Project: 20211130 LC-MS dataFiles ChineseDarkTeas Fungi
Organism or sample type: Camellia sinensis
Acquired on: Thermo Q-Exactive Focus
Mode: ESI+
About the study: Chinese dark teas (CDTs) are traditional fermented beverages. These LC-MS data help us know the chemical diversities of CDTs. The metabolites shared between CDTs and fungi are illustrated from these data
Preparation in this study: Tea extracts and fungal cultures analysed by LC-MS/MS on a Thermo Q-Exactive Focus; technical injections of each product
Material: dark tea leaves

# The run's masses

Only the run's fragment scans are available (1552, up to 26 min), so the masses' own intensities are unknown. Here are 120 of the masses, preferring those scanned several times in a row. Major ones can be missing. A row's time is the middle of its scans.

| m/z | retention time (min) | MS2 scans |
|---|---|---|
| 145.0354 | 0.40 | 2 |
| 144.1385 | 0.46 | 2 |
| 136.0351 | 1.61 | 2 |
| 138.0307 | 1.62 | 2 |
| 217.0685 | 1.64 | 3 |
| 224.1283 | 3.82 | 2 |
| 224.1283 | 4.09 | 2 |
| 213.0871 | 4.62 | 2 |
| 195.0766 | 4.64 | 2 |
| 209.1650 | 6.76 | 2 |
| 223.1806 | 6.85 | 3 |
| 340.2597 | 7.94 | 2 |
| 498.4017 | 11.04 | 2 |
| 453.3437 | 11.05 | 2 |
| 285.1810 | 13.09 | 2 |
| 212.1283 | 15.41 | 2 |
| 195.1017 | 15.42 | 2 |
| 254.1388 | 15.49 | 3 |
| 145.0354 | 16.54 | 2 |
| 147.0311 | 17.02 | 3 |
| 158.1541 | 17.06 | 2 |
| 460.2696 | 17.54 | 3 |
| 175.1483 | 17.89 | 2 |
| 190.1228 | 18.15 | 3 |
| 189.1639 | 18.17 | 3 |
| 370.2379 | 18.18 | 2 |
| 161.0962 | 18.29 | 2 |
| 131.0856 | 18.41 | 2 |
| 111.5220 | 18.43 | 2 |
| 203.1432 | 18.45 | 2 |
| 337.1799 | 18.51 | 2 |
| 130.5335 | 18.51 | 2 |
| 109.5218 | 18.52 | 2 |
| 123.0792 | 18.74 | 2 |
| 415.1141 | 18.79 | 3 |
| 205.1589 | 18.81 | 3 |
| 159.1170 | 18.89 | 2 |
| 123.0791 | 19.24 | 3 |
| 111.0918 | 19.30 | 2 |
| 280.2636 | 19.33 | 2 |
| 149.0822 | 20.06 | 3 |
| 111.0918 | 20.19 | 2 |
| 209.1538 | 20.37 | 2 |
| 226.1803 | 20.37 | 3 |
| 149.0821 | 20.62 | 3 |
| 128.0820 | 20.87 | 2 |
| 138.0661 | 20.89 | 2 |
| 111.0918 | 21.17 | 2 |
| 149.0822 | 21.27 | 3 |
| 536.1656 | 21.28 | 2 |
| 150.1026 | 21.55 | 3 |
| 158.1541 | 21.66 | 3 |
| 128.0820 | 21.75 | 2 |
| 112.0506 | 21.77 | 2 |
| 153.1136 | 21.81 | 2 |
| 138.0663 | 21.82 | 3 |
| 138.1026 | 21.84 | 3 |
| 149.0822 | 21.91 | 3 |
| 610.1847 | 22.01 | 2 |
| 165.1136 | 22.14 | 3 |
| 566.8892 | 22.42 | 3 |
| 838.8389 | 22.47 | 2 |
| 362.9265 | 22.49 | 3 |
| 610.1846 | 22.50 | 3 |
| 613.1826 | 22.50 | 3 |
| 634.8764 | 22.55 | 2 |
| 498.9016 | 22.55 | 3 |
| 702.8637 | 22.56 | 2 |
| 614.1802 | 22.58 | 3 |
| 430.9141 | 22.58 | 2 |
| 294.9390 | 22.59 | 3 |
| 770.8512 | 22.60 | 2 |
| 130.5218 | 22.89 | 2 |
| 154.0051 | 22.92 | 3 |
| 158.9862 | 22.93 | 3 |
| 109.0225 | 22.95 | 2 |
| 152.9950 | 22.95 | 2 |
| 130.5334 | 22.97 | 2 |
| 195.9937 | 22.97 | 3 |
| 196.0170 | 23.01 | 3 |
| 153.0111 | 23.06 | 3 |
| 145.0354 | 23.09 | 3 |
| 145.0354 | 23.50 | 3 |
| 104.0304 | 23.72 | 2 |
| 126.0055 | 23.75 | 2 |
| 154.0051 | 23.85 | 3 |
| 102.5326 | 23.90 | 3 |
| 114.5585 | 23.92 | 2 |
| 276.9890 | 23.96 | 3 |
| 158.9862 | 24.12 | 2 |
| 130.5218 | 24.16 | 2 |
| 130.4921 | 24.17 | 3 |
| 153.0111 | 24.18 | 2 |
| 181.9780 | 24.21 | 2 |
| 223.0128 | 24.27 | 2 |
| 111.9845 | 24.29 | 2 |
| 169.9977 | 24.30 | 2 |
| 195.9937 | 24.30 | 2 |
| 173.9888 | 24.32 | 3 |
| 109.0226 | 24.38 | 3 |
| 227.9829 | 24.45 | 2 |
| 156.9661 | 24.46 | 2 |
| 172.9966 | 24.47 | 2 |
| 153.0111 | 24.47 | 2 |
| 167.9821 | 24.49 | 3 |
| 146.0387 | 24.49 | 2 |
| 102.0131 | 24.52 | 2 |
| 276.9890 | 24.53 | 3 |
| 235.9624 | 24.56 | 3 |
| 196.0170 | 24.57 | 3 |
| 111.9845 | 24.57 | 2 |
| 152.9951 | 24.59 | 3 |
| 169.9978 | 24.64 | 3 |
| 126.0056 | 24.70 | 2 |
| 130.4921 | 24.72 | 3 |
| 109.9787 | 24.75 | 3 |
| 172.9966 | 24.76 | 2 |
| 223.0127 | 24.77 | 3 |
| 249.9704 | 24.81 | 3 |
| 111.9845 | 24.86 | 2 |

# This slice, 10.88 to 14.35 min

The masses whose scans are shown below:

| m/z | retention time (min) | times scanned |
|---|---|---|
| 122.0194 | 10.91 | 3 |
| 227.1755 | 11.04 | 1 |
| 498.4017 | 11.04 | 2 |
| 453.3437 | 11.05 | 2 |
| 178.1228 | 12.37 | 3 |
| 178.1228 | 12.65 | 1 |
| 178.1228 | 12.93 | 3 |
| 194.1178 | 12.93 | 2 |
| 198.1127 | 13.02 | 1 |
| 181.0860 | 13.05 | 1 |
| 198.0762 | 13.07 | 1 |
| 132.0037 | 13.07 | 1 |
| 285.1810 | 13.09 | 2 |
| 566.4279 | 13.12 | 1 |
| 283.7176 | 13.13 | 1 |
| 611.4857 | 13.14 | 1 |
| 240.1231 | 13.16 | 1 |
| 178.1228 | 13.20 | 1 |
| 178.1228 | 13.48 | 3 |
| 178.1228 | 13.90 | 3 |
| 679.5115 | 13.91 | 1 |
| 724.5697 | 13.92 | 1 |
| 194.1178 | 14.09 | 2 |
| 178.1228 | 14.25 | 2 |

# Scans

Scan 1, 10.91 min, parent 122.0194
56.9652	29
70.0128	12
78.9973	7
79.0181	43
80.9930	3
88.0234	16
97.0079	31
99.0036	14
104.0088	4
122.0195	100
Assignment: Precursor loses H2O to 104.0088.

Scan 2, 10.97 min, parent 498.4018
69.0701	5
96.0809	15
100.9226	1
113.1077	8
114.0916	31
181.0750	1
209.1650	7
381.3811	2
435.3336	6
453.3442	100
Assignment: Precursor loses C2H7N to 453.3442. Ranked ion formulas (unconfirmed): C26H52N5O4+ 0.64. Top candidate: [M+H]+ of C26H51N5O4. If C26H52N5O4+: fragment formulas: 453.3442 C24H45N4O4+, 435.3336 C24H43N4O3+, 209.1650 C12H21N2O+, 114.0916 C6H12NO+, 113.1077 C6H13N2+, 96.0809 C6H10N+, 69.0701 C5H9+.

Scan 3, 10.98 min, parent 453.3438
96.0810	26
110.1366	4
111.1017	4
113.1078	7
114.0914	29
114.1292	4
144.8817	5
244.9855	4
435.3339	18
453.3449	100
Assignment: Best ion formula, uncertain: C24H45N4O4+.
Peak assignments: m/z 453.3449 C24H45N4O4+ (precursor) | m/z 435.3339 C24H43N4O3+ loss of H2O | m/z 114.0914 C6H12NO+ | m/z 113.1078 C6H13N2+ | m/z 96.0810 C6H10N+
Chance of each structure for C24H44N4O4 [M+H]+: O=C1CCCCCNC(=O)CCCCCNC(=O)CCCCCNC(=O)CCCCCN1: 27% | none of these: 73%

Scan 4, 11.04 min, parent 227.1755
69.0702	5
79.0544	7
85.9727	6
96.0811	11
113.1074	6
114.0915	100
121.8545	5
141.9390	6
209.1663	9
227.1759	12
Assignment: Ion formula C12H23N2O2+; adduct and structure open.
Peak assignments: m/z 227.1759 C12H23N2O2+ (precursor) | m/z 114.0915 C6H12NO+ | m/z 113.1074 C6H13N2+ | m/z 96.0811 C6H10N+ | m/z 79.0544 C6H7+ | m/z 69.0702 C5H9+

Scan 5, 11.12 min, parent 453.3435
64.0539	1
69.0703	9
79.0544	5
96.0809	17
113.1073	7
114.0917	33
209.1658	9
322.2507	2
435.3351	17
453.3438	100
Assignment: Ion formula C24H45N4O4+; adduct and structure open. Class: Lactams.
Peak assignments: m/z 453.3438 C24H45N4O4+ (precursor) | m/z 435.3351 C24H43N4O3+ loss of H2O | m/z 209.1658 C12H21N2O+ | m/z 114.0917 C6H12NO+ | m/z 113.1073 C6H13N2+ | m/z 96.0809 C6H10N+ | m/z 79.0544 C6H7+ | m/z 69.0703 C5H9+

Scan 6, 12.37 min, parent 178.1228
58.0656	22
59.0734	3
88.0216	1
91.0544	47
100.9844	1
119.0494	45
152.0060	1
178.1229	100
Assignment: Ion formula C11H16NO+; adduct and structure open.
Peak assignments: m/z 178.1229 C11H16NO+ (precursor) | m/z 119.0494 C8H7O+ loss of C3H9N | m/z 91.0544 C7H7+ loss of C4H9NO | m/z 58.0656 C3H8N+
Chance of each structure for C11H16NO [M]+: (3-formylphenyl)methyl-trimethylazanium, C[N+](C)(C)Cc1cccc(C=O)c1: 34% | (2-formylphenyl)methyl-trimethylazanium, C[N+](C)(C)Cc1ccccc1C=O: 27% | trimethyl(phenacyl)azanium, C[N+](C)(C)CC(=O)c1ccccc1: 16% | (4-formylphenyl)methyl-trimethylazanium, C[N+](C)(C)Cc1ccc(C=O)cc1: 4% | none of these: 19%

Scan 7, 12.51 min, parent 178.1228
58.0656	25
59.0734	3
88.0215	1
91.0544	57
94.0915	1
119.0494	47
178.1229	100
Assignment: Ion formula C11H16NO+; adduct and structure open. Class: Benzene and substituted derivatives.
Peak assignments: m/z 178.1229 C11H16NO+ (precursor) | m/z 119.0494 C8H7O+ loss of C3H9N | m/z 91.0544 C7H7+ loss of C4H9NO | m/z 58.0656 C3H8N+
Chance of each structure for C11H16NO [M]+: (3-formylphenyl)methyl-trimethylazanium, C[N+](C)(C)Cc1cccc(C=O)c1: 34% | (2-formylphenyl)methyl-trimethylazanium, C[N+](C)(C)Cc1ccccc1C=O: 27% | trimethyl(phenacyl)azanium, C[N+](C)(C)CC(=O)c1ccccc1: 16% | (4-formylphenyl)methyl-trimethylazanium, C[N+](C)(C)Cc1ccc(C=O)cc1: 4% | none of these: 19%

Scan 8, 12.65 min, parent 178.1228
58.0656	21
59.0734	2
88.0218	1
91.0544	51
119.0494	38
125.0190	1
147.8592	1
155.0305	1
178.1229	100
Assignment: Ion formula C11H16NO+; adduct and structure open.
Peak assignments: m/z 178.1229 C11H16NO+ (precursor) | m/z 119.0494 C8H7O+ loss of C3H9N | m/z 91.0544 C7H7+ loss of C4H9NO | m/z 58.0656 C3H8N+
Chance of each structure for C11H16NO [M]+: (3-formylphenyl)methyl-trimethylazanium, C[N+](C)(C)Cc1cccc(C=O)c1: 34% | (2-formylphenyl)methyl-trimethylazanium, C[N+](C)(C)Cc1ccccc1C=O: 27% | trimethyl(phenacyl)azanium, C[N+](C)(C)CC(=O)c1ccccc1: 16% | (4-formylphenyl)methyl-trimethylazanium, C[N+](C)(C)Cc1ccc(C=O)cc1: 4% | none of these: 19%

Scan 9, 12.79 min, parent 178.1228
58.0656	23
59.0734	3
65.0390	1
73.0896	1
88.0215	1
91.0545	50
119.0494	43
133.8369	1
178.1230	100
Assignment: Ion formula C11H16NO+; adduct and structure open.
Peak assignments: m/z 178.1230 C11H16NO+ (precursor) | m/z 119.0494 C8H7O+ loss of C3H9N | m/z 91.0545 C7H7+ loss of C4H9NO | m/z 58.0656 C3H8N+
Chance of each structure for C11H16NO [M]+: (3-formylphenyl)methyl-trimethylazanium, C[N+](C)(C)Cc1cccc(C=O)c1: 34% | (2-formylphenyl)methyl-trimethylazanium, C[N+](C)(C)Cc1ccccc1C=O: 27% | trimethyl(phenacyl)azanium, C[N+](C)(C)CC(=O)c1ccccc1: 16% | (4-formylphenyl)methyl-trimethylazanium, C[N+](C)(C)Cc1ccc(C=O)cc1: 4% | none of these: 19%

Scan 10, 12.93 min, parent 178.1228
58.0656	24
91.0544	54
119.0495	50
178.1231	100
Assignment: Ion formula C11H16NO+; adduct and structure open. Class: Benzene and substituted derivatives.
Peak assignments: m/z 178.1231 C11H16NO+ (precursor) | m/z 119.0495 C8H7O+ loss of C3H9N | m/z 91.0544 C7H7+ loss of C4H9NO | m/z 58.0656 C3H8N+
Chance of each structure for C11H16NO [M]+: (3-formylphenyl)methyl-trimethylazanium, C[N+](C)(C)Cc1cccc(C=O)c1: 34% | (2-formylphenyl)methyl-trimethylazanium, C[N+](C)(C)Cc1ccccc1C=O: 27% | trimethyl(phenacyl)azanium, C[N+](C)(C)CC(=O)c1ccccc1: 16% | (4-formylphenyl)methyl-trimethylazanium, C[N+](C)(C)Cc1ccc(C=O)cc1: 4% | none of these: 19%

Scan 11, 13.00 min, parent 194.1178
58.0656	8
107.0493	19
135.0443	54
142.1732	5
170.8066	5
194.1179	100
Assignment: Ion C11H16NO2+, likely [M+H]+ of C11H15NO2; structure open.
Peak assignments: m/z 194.1179 C11H16NO2+ (precursor) | m/z 135.0443 C8H7O2+ loss of C3H9N | m/z 107.0493 C7H7O+ loss of C4H9NO | m/z 58.0656 C3H8N+
Chance of each structure for C11H15NO2 [M+H]+: Butyl 4-aminobenzoate, CCCCOC(=O)c1ccc(N)cc1: 36% | pentyl pyridine-4-carboxylate, CCCCCOC(=O)c1ccncc1: 17% | none of these: 47%

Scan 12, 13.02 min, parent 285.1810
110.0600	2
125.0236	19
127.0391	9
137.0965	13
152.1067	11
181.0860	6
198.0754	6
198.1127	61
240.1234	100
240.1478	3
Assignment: Best ion formula, uncertain: C14H25N2O4+.
Peak assignments: m/z 240.1234 C12H18NO4+ loss of C2H7N | m/z 198.1127 C10H16NO3+ loss of C4H9NO | m/z 181.0860 C10H13O3+ | m/z 152.1067 C9H14NO+ | m/z 137.0965 C9H13O+ | m/z 127.0391 C6H7O3+ | m/z 125.0236 C6H5O3+

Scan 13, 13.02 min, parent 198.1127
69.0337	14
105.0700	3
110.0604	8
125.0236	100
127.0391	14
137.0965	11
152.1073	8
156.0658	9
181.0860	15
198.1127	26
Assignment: Ion formula C10H16NO3+; adduct and structure open. Class: Pyrans.
Peak assignments: m/z 198.1127 C10H16NO3+ (precursor) | m/z 181.0860 C10H13O3+ loss of NH3 | m/z 156.0658 C7H10NO3+ loss of C3H6 | m/z 152.1073 C9H14NO+ loss of CH2O2 | m/z 137.0965 C9H13O+ loss of CH3NO2 | m/z 127.0391 C6H7O3+ loss of C4H9N | m/z 125.0236 C6H5O3+ loss of C4H11N | m/z 110.0604 C6H8NO+ loss of C4H8O2 | m/z 69.0337 C4H5O+

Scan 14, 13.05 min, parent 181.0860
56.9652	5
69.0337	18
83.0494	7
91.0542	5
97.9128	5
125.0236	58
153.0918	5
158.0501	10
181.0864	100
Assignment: Ion formula C10H13O3+; adduct and structure open.
Peak assignments: m/z 181.0864 C10H13O3+ (precursor) | m/z 153.0918 C9H13O2+ loss of CO | m/z 125.0236 C6H5O3+ loss of C4H8 | m/z 91.0542 C7H7+ loss of C3H6O3 | m/z 83.0494 C5H7O+ loss of C5H6O2 | m/z 69.0337 C4H5O+

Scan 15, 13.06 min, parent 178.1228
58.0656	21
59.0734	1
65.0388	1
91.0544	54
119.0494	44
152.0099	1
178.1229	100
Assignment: Ion formula C11H16NO+; adduct and structure open.
Peak assignments: m/z 178.1229 C11H16NO+ (precursor) | m/z 119.0494 C8H7O+ loss of C3H9N | m/z 91.0544 C7H7+ loss of C4H9NO | m/z 58.0656 C3H8N+
Chance of each structure for C11H16NO [M]+: (3-formylphenyl)methyl-trimethylazanium, C[N+](C)(C)Cc1cccc(C=O)c1: 34% | (2-formylphenyl)methyl-trimethylazanium, C[N+](C)(C)Cc1ccccc1C=O: 27% | trimethyl(phenacyl)azanium, C[N+](C)(C)CC(=O)c1ccccc1: 16% | (4-formylphenyl)methyl-trimethylazanium, C[N+](C)(C)Cc1ccc(C=O)cc1: 4% | none of these: 19%

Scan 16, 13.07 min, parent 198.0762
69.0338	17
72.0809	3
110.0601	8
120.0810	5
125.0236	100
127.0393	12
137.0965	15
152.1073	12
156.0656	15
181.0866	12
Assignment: Ion C9H12NO4+, likely [M+H]+ of C9H11NO4; structure open. Class: Pyrans.
Peak assignments: m/z 156.0656 C7H10NO3+ loss of C2H2O | m/z 127.0393 C6H7O3+ loss of C3H5NO | m/z 125.0236 C6H5O3+ loss of C3H7NO | m/z 120.0810 C8H10N+ loss of CH2O4 | m/z 110.0601 C6H8NO+ loss of C3H4O3 | m/z 69.0338 C4H5O+
Chance of each structure for C9H11NO4 [M+H]+: COc1cc(C(N)C(C)=O)oc(=O)c1 (in silico): 12% | COc1cc(CNC(C)=O)oc(=O)c1 (in silico): 5% | N-(3-hydroxy-5-methoxyphenoxy)acetamide, COc1cc(O)cc(ONC(C)=O)c1: 5% | none of these: 78%

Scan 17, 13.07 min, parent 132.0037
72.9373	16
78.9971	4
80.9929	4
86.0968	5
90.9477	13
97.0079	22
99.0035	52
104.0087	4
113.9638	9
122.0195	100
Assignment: Reads as magnesium adduct ion (MgC4H5O2Na+). This scan alone may not settle the call.

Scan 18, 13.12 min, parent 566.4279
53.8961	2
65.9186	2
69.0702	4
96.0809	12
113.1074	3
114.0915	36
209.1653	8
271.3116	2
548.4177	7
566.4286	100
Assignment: Best ion formula, uncertain: C30H56N5O5+.
Peak assignments: m/z 566.4286 C30H56N5O5+ (precursor) | m/z 548.4177 C30H54N5O4+ loss of H2O | m/z 271.3116 C17H39N2+ | m/z 209.1653 C12H21N2O+ | m/z 114.0915 C6H12NO+ | m/z 113.1074 C6H13N2+ | m/z 96.0809 C6H10N+ | m/z 69.0702 C5H9+

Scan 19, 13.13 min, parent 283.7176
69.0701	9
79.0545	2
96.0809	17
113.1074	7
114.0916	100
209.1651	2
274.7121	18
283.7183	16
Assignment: Fragments with one fitting formula: 69.0701 C5H9+.

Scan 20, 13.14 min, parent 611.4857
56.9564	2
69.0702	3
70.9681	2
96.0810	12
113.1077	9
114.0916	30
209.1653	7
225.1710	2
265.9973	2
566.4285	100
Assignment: Precursor loses C2H7N to 566.4285. Fragments with one fitting formula: 114.0916 C6H12NO+, 113.1077 C6H13N2+, 96.0810 C6H10N+. Ranked ion formulas (unconfirmed): C32H63N6O5+ 0.27.

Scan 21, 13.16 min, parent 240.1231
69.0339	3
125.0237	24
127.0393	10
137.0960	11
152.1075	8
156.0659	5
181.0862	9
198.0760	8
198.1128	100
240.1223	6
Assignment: [M+H]+, C12H17NO4, COc1cc(C(NC(C)=O)C(C)C)oc(=O)c1, N-[1-(4-methoxy-6-oxopyran-2-yl)-2-methylpropyl]acetamide [level 2]. Compound class: Pyrans.
Peak assignments: m/z 240.1223 C12H18NO4+ (precursor) | m/z 198.1128 C10H16NO3+ loss of C2H2O | m/z 198.0760 C9H12NO4+ loss of C3H6 | m/z 181.0862 C10H13O3+ (piece *C(c1cc(OC)cc(=O)o1)C(C)C) | m/z 156.0659 C7H10NO3+ loss of C5H8O | m/z 152.1075 C9H14NO+ loss of C3H4O3 | m/z 137.0960 C9H13O+ | m/z 127.0393 C6H7O3+ (piece *c1cc(OC)cc(=O)o1) | m/z 125.0237 C6H5O3+ (piece *c1cc(OC)cc(=O)o1) | m/z 69.0339 C4H5O+

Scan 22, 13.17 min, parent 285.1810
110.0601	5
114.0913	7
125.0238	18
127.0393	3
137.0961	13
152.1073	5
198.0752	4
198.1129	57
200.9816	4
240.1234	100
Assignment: Best ion formula, uncertain: C14H25N2O4+.
Peak assignments: m/z 240.1234 C12H18NO4+ loss of C2H7N | m/z 198.1129 C10H16NO3+ loss of C4H9NO | m/z 152.1073 C9H14NO+ | m/z 137.0961 C9H13O+ | m/z 125.0238 C6H5O3+ | m/z 114.0913 C6H12NO+ | m/z 110.0601 C6H8NO+

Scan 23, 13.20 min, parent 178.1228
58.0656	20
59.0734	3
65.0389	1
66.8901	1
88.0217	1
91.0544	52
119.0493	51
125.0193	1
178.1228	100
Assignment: Ion formula C11H16NO+; adduct and structure open.
Peak assignments: m/z 178.1228 C11H16NO+ (precursor) | m/z 119.0493 C8H7O+ loss of C3H9N | m/z 91.0544 C7H7+ loss of C4H9NO | m/z 58.0656 C3H8N+
Chance of each structure for C11H16NO [M]+: (3-formylphenyl)methyl-trimethylazanium, C[N+](C)(C)Cc1cccc(C=O)c1: 34% | (2-formylphenyl)methyl-trimethylazanium, C[N+](C)(C)Cc1ccccc1C=O: 27% | trimethyl(phenacyl)azanium, C[N+](C)(C)CC(=O)c1ccccc1: 16% | (4-formylphenyl)methyl-trimethylazanium, C[N+](C)(C)Cc1ccc(C=O)cc1: 4% | none of these: 19%

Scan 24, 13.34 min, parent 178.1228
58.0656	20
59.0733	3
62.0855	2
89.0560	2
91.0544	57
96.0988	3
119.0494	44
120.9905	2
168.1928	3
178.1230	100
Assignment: Ion formula C11H16NO+; adduct and structure open.
Peak assignments: m/z 178.1230 C11H16NO+ (precursor) | m/z 119.0494 C8H7O+ loss of C3H9N | m/z 91.0544 C7H7+ loss of C4H9NO | m/z 58.0656 C3H8N+
Chance of each structure for C11H16NO [M]+: (3-formylphenyl)methyl-trimethylazanium, C[N+](C)(C)Cc1cccc(C=O)c1: 34% | (2-formylphenyl)methyl-trimethylazanium, C[N+](C)(C)Cc1ccccc1C=O: 27% | trimethyl(phenacyl)azanium, C[N+](C)(C)CC(=O)c1ccccc1: 16% | (4-formylphenyl)methyl-trimethylazanium, C[N+](C)(C)Cc1ccc(C=O)cc1: 4% | none of these: 19%

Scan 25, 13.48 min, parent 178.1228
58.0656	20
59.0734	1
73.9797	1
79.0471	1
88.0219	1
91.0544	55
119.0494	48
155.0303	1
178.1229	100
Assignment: Ion formula C11H16NO+; adduct and structure open.
Peak assignments: m/z 178.1229 C11H16NO+ (precursor) | m/z 119.0494 C8H7O+ loss of C3H9N | m/z 91.0544 C7H7+ loss of C4H9NO | m/z 58.0656 C3H8N+
Chance of each structure for C11H16NO [M]+: (3-formylphenyl)methyl-trimethylazanium, C[N+](C)(C)Cc1cccc(C=O)c1: 34% | (2-formylphenyl)methyl-trimethylazanium, C[N+](C)(C)Cc1ccccc1C=O: 27% | trimethyl(phenacyl)azanium, C[N+](C)(C)CC(=O)c1ccccc1: 16% | (4-formylphenyl)methyl-trimethylazanium, C[N+](C)(C)Cc1ccc(C=O)cc1: 4% | none of these: 19%

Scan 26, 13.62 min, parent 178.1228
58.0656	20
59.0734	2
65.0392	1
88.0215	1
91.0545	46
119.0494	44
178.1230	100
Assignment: Ion formula C11H16NO+; adduct and structure open. Class: Benzene and substituted derivatives.
Peak assignments: m/z 178.1230 C11H16NO+ (precursor) | m/z 119.0494 C8H7O+ loss of C3H9N | m/z 91.0545 C7H7+ loss of C4H9NO | m/z 58.0656 C3H8N+
Chance of each structure for C11H16NO [M]+: (3-formylphenyl)methyl-trimethylazanium, C[N+](C)(C)Cc1cccc(C=O)c1: 34% | (2-formylphenyl)methyl-trimethylazanium, C[N+](C)(C)Cc1ccccc1C=O: 27% | trimethyl(phenacyl)azanium, C[N+](C)(C)CC(=O)c1ccccc1: 16% | (4-formylphenyl)methyl-trimethylazanium, C[N+](C)(C)Cc1ccc(C=O)cc1: 4% | none of these: 19%

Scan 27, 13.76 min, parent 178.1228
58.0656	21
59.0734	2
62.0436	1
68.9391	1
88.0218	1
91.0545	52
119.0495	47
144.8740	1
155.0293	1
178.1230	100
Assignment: Ion formula C11H16NO+; adduct and structure open.
Peak assignments: m/z 178.1230 C11H16NO+ (precursor) | m/z 119.0495 C8H7O+ loss of C3H9N | m/z 91.0545 C7H7+ loss of C4H9NO | m/z 58.0656 C3H8N+
Chance of each structure for C11H16NO [M]+: (3-formylphenyl)methyl-trimethylazanium, C[N+](C)(C)Cc1cccc(C=O)c1: 34% | (2-formylphenyl)methyl-trimethylazanium, C[N+](C)(C)Cc1ccccc1C=O: 27% | trimethyl(phenacyl)azanium, C[N+](C)(C)CC(=O)c1ccccc1: 16% | (4-formylphenyl)methyl-trimethylazanium, C[N+](C)(C)Cc1ccc(C=O)cc1: 4% | none of these: 19%

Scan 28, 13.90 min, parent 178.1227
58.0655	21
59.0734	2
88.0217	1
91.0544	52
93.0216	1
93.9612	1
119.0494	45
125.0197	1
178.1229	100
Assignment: Ion formula C11H16NO+; adduct and structure open.
Peak assignments: m/z 178.1229 C11H16NO+ (precursor) | m/z 119.0494 C8H7O+ loss of C3H9N | m/z 91.0544 C7H7+ loss of C4H9NO | m/z 58.0655 C3H8N+
Chance of each structure for C11H16NO [M]+: (3-formylphenyl)methyl-trimethylazanium, C[N+](C)(C)Cc1cccc(C=O)c1: 34% | (2-formylphenyl)methyl-trimethylazanium, C[N+](C)(C)Cc1ccccc1C=O: 27% | trimethyl(phenacyl)azanium, C[N+](C)(C)CC(=O)c1ccccc1: 16% | (4-formylphenyl)methyl-trimethylazanium, C[N+](C)(C)Cc1ccc(C=O)cc1: 4% | none of these: 19%

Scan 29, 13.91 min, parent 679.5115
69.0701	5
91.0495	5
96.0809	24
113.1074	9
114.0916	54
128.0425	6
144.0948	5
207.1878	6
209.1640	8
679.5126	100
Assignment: Tentatively O=C1CCCCCNC(=O)CCCCCNC(=O)CCCCCNC(=O)CCCCCNC(=O)CCCCCNC(=O)CCCCCN1 (C36H66N6O6, [M+H]+).
Peak assignments: m/z 679.5126 C36H67N6O6+ (precursor) | m/z 209.1640 C10H19N5+• | m/z 114.0916 C6H12NO+ | m/z 113.1074 C6H13N2+ | m/z 96.0809 C6H10N+ | m/z 91.0495 C2H7N2O2+ | m/z 69.0701 C5H9+
Chance of each structure for C36H66N6O6 [M+H]+: O=C1CCCCCNC(=O)CCCCCNC(=O)CCCCCNC(=O)CCCCCNC(=O)CCCCCNC(=O)CCCCCN1: 69% | none of these: 31%

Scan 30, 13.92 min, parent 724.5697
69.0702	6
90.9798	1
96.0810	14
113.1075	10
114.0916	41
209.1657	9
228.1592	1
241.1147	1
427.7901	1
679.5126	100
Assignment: Precursor loses C2H7N to 679.5126. Fragments with one fitting formula: 114.0916 C6H12NO+, 113.1075 C6H13N2+, 96.0810 C6H10N+, 69.0702 C5H9+.

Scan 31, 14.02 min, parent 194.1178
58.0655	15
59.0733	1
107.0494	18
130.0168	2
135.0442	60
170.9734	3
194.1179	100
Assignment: Ion C11H16NO2+, likely [M]+ of C11H16NO2; structure open.
Peak assignments: m/z 194.1179 C11H16NO2+ (precursor) | m/z 135.0442 C8H7O2+ loss of C3H9N | m/z 107.0494 C7H7O+ loss of C4H9NO | m/z 58.0655 C3H8N+
Chance of each structure for C11H16NO2 [M]+: (4-carboxyphenyl)methyl-trimethylazanium, C[N+](C)(C)Cc1ccc(C(=O)O)cc1: 52% | (3-carboxyphenyl)methyl-trimethylazanium, C[N+](C)(C)Cc1cccc(C(=O)O)c1: 6% | none of these: 42%

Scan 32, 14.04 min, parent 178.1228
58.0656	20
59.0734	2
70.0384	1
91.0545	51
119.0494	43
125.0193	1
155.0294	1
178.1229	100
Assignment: Ion formula C11H16NO+; adduct and structure open.
Peak assignments: m/z 178.1229 C11H16NO+ (precursor) | m/z 119.0494 C8H7O+ loss of C3H9N | m/z 91.0545 C7H7+ loss of C4H9NO | m/z 58.0656 C3H8N+
Chance of each structure for C11H16NO [M]+: (3-formylphenyl)methyl-trimethylazanium, C[N+](C)(C)Cc1cccc(C=O)c1: 34% | (2-formylphenyl)methyl-trimethylazanium, C[N+](C)(C)Cc1ccccc1C=O: 27% | trimethyl(phenacyl)azanium, C[N+](C)(C)CC(=O)c1ccccc1: 16% | (4-formylphenyl)methyl-trimethylazanium, C[N+](C)(C)Cc1ccc(C=O)cc1: 4% | none of these: 19%

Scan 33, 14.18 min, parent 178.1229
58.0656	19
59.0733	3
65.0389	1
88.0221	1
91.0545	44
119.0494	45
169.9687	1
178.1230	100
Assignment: Ion formula C11H16NO+; adduct and structure open.
Peak assignments: m/z 178.1230 C11H16NO+ (precursor) | m/z 119.0494 C8H7O+ loss of C3H9N | m/z 91.0545 C7H7+ loss of C4H9NO | m/z 58.0656 C3H8N+
Chance of each structure for C11H16NO [M]+: (3-formylphenyl)methyl-trimethylazanium, C[N+](C)(C)Cc1cccc(C=O)c1: 34% | (2-formylphenyl)methyl-trimethylazanium, C[N+](C)(C)Cc1ccccc1C=O: 27% | trimethyl(phenacyl)azanium, C[N+](C)(C)CC(=O)c1ccccc1: 16% | (4-formylphenyl)methyl-trimethylazanium, C[N+](C)(C)Cc1ccc(C=O)cc1: 4% | none of these: 19%

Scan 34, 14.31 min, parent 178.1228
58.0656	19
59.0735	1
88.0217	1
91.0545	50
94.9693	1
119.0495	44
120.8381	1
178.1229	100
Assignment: Ion formula C11H16NO+; adduct and structure open. Class: Benzene and substituted derivatives.
Peak assignments: m/z 178.1229 C11H16NO+ (precursor) | m/z 119.0495 C8H7O+ loss of C3H9N | m/z 91.0545 C7H7+ loss of C4H9NO | m/z 58.0656 C3H8N+
Chance of each structure for C11H16NO [M]+: (3-formylphenyl)methyl-trimethylazanium, C[N+](C)(C)Cc1cccc(C=O)c1: 34% | (2-formylphenyl)methyl-trimethylazanium, C[N+](C)(C)Cc1ccccc1C=O: 27% | trimethyl(phenacyl)azanium, C[N+](C)(C)CC(=O)c1ccccc1: 16% | (4-formylphenyl)methyl-trimethylazanium, C[N+](C)(C)Cc1ccc(C=O)cc1: 4% | none of these: 19%

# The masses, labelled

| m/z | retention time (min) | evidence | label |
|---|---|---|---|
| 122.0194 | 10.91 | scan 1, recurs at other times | unlabelled (perhaps background, or a peak's tail) |
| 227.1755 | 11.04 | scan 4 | C12H23N2O2+ |
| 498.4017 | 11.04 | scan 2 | unlabelled |
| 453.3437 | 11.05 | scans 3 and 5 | tentatively C24H45N4O4+ |
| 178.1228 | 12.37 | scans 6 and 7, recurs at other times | C11H16NO+ (perhaps background, or a peak's tail) |
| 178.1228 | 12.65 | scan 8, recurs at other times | C11H16NO+ (perhaps background, or a peak's tail) |
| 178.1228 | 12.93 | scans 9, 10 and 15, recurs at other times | C11H16NO+ (perhaps background, or a peak's tail) |
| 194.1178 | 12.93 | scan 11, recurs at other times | probably C11H15NO2 [M+H]+ (perhaps background, or a peak's tail) |
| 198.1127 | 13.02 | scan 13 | C10H16NO3+ |
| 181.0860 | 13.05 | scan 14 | C10H13O3+ |
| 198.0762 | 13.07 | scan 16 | probably C9H11NO4 [M+H]+ |
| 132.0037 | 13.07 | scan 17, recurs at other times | probably a magnesium adduct ion (perhaps background, or a peak's tail) |
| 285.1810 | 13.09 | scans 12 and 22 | tentatively C14H25N2O4+ |
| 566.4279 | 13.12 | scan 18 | tentatively C30H56N5O5+ |
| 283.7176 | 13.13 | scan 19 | unlabelled |
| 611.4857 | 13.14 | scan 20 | unlabelled |
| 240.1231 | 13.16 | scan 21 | putatively N-[1-(4-methoxy-6-oxopyran-2-yl)-2-methylpropyl]acetamide, C12H17NO4 [M+H]+ |
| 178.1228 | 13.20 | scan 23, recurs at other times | C11H16NO+ (perhaps background, or a peak's tail) |
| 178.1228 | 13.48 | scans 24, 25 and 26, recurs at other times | C11H16NO+ (perhaps background, or a peak's tail) |
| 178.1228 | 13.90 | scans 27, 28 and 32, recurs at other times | C11H16NO+ (perhaps background, or a peak's tail) |
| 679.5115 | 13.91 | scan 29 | tentatively O=C1CCCCCNC(=O)CCCCCNC(=O)CCCCCNC(=O)CCCCCNC(=O)CCCCCNC(=O)CCCCCN1, C36H66N6O6 [M+H]+, usually a lab contaminant |
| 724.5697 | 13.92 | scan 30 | unlabelled |
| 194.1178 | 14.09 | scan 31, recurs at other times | probably C11H16NO2 [M]+ (perhaps background, or a peak's tail) |
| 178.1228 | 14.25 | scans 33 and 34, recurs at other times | C11H16NO+ (perhaps background, or a peak's tail) |